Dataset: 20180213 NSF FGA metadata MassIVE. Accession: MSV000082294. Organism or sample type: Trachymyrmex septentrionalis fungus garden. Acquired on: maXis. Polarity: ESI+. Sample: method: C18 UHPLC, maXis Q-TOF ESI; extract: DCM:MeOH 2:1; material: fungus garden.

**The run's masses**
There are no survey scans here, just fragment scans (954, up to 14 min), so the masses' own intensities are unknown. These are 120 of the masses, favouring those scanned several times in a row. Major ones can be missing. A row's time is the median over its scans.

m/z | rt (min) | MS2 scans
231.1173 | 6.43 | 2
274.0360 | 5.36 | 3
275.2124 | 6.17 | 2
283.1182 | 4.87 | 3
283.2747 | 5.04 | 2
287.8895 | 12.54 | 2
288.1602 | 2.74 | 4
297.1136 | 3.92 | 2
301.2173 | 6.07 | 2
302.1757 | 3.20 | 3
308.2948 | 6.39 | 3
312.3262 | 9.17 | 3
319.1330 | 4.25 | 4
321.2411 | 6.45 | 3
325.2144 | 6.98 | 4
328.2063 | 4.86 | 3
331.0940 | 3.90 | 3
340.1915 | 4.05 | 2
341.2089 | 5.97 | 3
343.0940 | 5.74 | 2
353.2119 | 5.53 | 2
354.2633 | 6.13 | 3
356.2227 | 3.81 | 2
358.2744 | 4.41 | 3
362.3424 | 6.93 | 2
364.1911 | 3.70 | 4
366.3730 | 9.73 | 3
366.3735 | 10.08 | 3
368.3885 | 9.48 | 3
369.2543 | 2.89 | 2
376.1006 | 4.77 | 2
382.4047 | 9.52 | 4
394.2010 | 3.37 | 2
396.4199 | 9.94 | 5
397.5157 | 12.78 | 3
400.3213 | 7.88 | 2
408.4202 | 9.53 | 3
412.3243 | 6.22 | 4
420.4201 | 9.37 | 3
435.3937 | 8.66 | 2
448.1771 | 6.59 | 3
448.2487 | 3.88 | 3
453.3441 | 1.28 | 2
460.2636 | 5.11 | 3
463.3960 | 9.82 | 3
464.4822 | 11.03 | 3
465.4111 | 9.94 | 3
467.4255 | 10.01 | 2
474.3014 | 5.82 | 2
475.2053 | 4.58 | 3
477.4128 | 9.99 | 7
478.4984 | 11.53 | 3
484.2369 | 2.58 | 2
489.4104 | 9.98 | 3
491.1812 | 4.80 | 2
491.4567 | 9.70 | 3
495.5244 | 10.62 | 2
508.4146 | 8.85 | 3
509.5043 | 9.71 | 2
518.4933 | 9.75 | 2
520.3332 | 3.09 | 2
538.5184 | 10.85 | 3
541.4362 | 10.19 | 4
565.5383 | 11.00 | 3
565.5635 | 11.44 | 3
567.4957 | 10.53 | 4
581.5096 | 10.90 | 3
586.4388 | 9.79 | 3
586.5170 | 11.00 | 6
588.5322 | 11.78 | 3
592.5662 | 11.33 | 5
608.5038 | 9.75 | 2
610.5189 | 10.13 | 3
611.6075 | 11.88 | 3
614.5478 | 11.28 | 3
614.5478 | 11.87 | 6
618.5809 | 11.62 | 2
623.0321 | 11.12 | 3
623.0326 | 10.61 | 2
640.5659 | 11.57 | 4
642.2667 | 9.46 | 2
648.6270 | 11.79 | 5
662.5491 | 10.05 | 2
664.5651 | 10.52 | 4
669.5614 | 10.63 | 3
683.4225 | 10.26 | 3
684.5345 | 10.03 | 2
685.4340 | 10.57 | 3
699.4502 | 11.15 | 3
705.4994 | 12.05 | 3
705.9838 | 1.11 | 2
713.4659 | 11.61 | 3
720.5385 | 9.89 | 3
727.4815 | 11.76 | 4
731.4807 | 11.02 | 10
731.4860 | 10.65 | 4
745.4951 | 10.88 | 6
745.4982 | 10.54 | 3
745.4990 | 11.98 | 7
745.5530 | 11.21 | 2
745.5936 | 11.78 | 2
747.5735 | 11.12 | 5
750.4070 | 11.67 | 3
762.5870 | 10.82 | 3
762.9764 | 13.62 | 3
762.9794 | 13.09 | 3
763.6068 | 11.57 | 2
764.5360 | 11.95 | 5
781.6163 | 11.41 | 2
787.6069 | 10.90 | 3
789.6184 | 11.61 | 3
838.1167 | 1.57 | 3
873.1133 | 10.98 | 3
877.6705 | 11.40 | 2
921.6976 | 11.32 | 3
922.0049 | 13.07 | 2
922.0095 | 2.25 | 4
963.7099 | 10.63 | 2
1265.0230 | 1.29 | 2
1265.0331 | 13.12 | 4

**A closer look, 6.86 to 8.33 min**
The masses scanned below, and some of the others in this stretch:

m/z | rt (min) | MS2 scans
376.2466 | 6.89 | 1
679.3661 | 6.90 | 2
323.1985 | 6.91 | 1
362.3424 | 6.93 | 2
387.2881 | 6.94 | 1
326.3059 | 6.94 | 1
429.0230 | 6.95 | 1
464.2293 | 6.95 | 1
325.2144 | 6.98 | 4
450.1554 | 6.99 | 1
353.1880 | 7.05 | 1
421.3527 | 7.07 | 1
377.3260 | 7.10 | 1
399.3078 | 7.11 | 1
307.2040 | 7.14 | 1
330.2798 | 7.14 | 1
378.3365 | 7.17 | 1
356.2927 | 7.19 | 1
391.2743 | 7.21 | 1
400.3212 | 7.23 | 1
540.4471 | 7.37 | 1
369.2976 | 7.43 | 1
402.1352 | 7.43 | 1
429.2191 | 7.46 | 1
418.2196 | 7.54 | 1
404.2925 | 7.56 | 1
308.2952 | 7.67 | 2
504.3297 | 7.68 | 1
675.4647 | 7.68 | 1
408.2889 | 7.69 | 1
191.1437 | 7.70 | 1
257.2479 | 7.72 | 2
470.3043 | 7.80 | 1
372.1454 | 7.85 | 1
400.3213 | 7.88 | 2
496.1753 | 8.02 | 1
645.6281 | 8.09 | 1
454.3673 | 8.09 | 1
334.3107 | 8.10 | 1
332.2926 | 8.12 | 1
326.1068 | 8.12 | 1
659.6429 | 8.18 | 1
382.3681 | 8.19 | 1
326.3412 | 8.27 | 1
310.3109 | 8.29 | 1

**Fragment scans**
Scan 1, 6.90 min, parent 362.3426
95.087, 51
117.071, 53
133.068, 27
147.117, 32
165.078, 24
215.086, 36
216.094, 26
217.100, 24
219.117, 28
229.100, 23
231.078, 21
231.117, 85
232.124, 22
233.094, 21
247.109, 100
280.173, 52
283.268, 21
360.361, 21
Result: Low-mass fragments fit 147.117 C11H15+. No confident formula. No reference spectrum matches.

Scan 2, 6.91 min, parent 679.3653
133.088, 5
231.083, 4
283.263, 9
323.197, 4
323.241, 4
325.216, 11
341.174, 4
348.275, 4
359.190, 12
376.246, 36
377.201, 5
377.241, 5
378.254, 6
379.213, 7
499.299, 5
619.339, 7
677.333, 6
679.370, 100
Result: Losses from the precursor: C6H12O6 to 499.299. Peaks explained: 359.190 C14H31O10+, 283.263 C18H35O2+. Tentative composition C34H56NaO12+.

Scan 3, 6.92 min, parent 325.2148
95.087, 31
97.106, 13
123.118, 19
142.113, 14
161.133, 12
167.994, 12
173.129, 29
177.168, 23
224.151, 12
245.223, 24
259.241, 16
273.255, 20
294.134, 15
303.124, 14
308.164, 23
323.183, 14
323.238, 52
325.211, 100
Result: Tentative composition C20H30NaO2+. This ion alone may not settle the call. Some main peaks are unassigned, so the spectrum may be mixed.

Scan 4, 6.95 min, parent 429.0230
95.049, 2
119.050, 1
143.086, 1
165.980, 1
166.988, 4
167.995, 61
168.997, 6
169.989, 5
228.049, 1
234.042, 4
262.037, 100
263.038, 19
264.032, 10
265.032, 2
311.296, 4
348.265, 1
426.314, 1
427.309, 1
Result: Ranked ion formulas (unconfirmed): C10H15N4O11P2+, score 0.09. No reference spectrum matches.

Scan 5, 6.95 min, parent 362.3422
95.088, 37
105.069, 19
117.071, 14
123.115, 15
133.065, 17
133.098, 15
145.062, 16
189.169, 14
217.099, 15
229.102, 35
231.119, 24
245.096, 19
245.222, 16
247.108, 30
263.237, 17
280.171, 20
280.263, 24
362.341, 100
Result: Low-mass fragments fit 117.071 C9H9+, 105.069 C8H9+. No confident formula. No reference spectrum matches.

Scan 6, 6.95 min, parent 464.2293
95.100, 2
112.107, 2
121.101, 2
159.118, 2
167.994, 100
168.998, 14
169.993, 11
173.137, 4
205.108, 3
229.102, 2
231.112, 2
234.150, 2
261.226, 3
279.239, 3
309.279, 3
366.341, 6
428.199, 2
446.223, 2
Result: Ranked ion formulas (unconfirmed): C21H38NO8S+, score 0.22. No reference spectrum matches.

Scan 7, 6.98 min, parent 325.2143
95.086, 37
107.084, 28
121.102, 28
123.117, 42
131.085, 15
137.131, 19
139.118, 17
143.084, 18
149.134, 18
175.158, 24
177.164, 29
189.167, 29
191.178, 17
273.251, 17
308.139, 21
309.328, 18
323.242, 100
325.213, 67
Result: Ion formula C20H30NaO2+; adduct and structure open. This ion alone may not settle the call.

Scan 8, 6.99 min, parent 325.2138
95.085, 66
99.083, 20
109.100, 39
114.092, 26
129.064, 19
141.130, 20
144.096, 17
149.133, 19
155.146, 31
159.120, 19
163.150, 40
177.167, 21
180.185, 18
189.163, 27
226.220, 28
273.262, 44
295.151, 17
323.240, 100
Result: Low-mass fragments fit 149.133 C11H17+, 114.092 C6H12NO+. No confident formula. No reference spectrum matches.

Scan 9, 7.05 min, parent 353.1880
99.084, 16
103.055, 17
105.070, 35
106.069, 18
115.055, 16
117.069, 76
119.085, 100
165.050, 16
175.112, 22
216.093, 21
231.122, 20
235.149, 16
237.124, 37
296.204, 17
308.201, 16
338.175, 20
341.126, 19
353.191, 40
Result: Low-mass fragments fit 119.085 C9H11+, 115.055 C9H7+, 105.070 C8H9+. Ranked ion formulas (unconfirmed): C18H29N2O3S+, score 0.15. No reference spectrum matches.

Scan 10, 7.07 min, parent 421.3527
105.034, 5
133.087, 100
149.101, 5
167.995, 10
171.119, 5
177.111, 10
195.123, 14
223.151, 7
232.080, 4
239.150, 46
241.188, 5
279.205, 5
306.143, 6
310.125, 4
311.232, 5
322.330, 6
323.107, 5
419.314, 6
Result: Tentative composition C23H49O6+.

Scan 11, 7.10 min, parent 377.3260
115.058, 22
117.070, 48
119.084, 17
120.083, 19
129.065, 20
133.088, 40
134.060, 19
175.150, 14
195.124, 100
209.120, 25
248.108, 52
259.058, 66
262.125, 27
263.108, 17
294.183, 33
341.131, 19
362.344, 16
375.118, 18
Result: Low-mass fragments fit 117.070 C9H9+. No confident formula. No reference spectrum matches.

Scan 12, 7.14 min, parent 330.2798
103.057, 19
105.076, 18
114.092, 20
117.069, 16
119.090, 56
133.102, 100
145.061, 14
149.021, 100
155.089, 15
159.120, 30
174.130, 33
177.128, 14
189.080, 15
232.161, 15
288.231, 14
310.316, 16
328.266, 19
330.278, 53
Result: Losses from the precursor: C3H6 to 288.231. Low-mass fragments fit 133.102 C10H13+. No confident formula. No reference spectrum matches.

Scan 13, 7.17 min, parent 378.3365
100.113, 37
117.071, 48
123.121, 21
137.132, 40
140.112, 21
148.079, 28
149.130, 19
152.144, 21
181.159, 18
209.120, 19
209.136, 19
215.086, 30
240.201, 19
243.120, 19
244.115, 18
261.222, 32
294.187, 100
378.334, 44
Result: Low-mass fragments fit 152.144 C10H18N+, 137.132 C10H17+, 117.071 C9H9+, 100.113 C6H14N+. No confident formula. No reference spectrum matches.

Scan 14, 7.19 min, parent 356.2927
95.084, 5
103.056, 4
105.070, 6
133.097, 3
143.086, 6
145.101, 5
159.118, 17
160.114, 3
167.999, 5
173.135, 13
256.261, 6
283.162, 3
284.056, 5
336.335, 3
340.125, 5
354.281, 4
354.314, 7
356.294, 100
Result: Low-mass fragments fit 145.101 C11H13+, 143.086 C11H11+, 105.070 C8H9+. No confident formula. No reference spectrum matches.

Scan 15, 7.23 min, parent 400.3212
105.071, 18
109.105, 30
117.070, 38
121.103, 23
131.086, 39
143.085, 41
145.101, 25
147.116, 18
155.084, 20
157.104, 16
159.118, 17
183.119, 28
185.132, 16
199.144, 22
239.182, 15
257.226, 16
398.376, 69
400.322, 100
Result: Assigned ions: 143.085 C11H11+, 131.086 C10H11+, 117.070 C9H9+. Ion formula C26H42NO2+; adduct and structure open.

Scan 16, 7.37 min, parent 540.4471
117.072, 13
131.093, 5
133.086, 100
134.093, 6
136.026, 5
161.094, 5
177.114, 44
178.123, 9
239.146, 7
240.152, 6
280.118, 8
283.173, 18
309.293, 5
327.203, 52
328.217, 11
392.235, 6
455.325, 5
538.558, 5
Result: Tentative composition C28H62NO8+.

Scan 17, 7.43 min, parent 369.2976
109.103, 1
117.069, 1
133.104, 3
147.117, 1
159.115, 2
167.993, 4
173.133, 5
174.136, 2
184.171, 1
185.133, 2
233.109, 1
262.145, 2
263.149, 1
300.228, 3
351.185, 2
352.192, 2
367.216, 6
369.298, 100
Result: Low-mass fragments fit 147.117 C11H15+. No confident formula. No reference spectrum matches.

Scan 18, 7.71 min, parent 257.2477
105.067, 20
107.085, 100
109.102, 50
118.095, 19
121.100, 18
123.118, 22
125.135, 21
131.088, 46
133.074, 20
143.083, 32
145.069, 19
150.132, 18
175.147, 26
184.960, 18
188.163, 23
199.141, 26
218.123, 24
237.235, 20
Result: Assigned ions: 109.102 C8H13+, 107.085 C8H11+. Tentative composition C16H33O2+. Some main peaks are unassigned, so the spectrum may be mixed.

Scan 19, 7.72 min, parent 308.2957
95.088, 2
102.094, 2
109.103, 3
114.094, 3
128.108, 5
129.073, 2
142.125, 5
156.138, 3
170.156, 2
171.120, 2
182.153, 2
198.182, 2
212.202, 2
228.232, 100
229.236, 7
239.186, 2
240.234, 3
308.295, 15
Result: A weak lead: FA 18:2 amide of ethylamine, C20H37NO, [M+H]+. A better scan would help confirm this.

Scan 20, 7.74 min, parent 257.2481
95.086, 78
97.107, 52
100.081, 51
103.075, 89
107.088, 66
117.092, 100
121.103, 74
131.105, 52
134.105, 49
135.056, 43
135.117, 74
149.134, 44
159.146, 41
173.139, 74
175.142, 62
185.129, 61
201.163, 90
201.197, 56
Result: Tentative composition C16H33O2+. Some main peaks are unassigned, so the spectrum may be mixed.

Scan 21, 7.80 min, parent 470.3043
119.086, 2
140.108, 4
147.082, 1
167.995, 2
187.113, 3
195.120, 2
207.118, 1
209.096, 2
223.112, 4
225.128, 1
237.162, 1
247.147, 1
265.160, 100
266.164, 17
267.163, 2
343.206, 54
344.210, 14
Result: Tentative composition C32H40NO2+.

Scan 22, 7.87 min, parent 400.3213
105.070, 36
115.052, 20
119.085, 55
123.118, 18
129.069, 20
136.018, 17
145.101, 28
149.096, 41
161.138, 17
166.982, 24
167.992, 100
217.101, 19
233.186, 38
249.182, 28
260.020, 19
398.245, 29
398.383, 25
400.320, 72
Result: Low-mass fragments fit 145.101 C11H13+, 129.069 C10H9+, 123.118 C9H15+, 119.085 C9H11+, 105.070 C8H9+. No confident formula. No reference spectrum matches.

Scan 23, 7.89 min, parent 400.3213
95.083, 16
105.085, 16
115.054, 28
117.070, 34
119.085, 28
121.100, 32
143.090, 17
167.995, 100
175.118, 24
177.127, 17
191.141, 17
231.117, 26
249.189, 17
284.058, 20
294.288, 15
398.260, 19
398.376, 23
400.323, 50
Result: Tentative composition C26H42NO2+. Some main peaks are unassigned, so the spectrum may be mixed.

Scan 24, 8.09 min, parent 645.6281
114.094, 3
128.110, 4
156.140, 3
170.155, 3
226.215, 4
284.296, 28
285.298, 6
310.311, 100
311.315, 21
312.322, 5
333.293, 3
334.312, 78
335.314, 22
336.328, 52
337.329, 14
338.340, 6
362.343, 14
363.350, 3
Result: Ranked ion formulas (unconfirmed): C42H81N2O2+, score 0.70. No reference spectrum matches.

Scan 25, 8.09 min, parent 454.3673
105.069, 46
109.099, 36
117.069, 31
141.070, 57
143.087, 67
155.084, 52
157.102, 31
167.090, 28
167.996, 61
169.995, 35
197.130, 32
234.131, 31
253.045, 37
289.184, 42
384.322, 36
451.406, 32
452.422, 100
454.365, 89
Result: Low-mass fragments fit 141.070 C11H9+. No confident formula. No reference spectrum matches.

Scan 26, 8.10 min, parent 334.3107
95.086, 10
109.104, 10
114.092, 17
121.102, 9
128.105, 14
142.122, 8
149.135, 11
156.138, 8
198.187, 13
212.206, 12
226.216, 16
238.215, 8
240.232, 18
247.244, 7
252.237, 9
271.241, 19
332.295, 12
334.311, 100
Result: Tentative composition C22H40NO+.

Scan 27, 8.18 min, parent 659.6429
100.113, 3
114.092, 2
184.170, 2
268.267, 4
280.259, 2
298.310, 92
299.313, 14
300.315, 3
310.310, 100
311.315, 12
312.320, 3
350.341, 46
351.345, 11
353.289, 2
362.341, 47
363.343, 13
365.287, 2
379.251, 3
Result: Ranked ion formulas (unconfirmed): C43H83N2O2+, score 0.75. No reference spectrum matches.

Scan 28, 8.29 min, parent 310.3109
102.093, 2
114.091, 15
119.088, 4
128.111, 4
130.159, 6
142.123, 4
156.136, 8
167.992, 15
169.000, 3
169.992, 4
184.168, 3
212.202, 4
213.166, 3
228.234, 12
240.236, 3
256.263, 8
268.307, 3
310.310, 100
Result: Tentative composition C20H40NO+. May be an in-source fragment.

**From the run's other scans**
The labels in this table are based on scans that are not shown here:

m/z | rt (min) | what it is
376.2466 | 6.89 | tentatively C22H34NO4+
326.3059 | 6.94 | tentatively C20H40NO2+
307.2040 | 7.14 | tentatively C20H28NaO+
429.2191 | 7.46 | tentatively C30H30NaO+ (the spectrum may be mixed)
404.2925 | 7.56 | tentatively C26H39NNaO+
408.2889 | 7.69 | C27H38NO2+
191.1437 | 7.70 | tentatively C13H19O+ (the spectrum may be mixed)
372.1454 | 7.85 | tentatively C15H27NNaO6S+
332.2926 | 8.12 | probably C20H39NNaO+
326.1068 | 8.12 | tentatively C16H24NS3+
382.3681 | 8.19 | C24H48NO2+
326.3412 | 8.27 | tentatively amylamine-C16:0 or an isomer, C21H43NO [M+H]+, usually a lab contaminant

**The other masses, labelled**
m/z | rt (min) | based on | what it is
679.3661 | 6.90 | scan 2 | tentatively C34H56NaO12+
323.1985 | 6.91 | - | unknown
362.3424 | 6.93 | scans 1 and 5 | unknown
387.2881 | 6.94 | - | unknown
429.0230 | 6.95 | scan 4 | unknown
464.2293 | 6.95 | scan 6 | unknown
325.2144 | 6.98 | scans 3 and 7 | tentatively C20H30NaO2+ (the spectrum may be mixed)
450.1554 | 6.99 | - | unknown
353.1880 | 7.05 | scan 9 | unknown
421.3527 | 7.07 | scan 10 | tentatively C23H49O6+
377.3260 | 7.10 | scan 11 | unknown
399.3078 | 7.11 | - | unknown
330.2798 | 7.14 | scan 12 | unknown
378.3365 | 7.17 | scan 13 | unknown
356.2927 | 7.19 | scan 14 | unknown
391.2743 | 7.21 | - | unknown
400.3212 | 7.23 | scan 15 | probably C26H42NO2+
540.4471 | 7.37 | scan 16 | tentatively C28H62NO8+
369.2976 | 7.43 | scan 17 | unknown
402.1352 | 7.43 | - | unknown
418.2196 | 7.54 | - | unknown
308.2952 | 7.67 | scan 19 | tentatively FA 18:2 amide of ethylamine, C20H37NO [M+H]+
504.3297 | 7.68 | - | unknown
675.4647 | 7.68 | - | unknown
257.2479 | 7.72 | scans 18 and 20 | tentatively C16H33O2+ (the spectrum may be mixed)
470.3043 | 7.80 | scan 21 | tentatively C32H40NO2+
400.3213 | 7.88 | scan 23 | tentatively C26H42NO2+ (the spectrum may be mixed)
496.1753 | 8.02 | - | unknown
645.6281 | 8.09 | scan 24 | unknown
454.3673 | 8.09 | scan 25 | unknown
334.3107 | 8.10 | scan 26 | tentatively C22H40NO+
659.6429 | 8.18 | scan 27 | unknown
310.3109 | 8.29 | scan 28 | tentatively C20H40NO+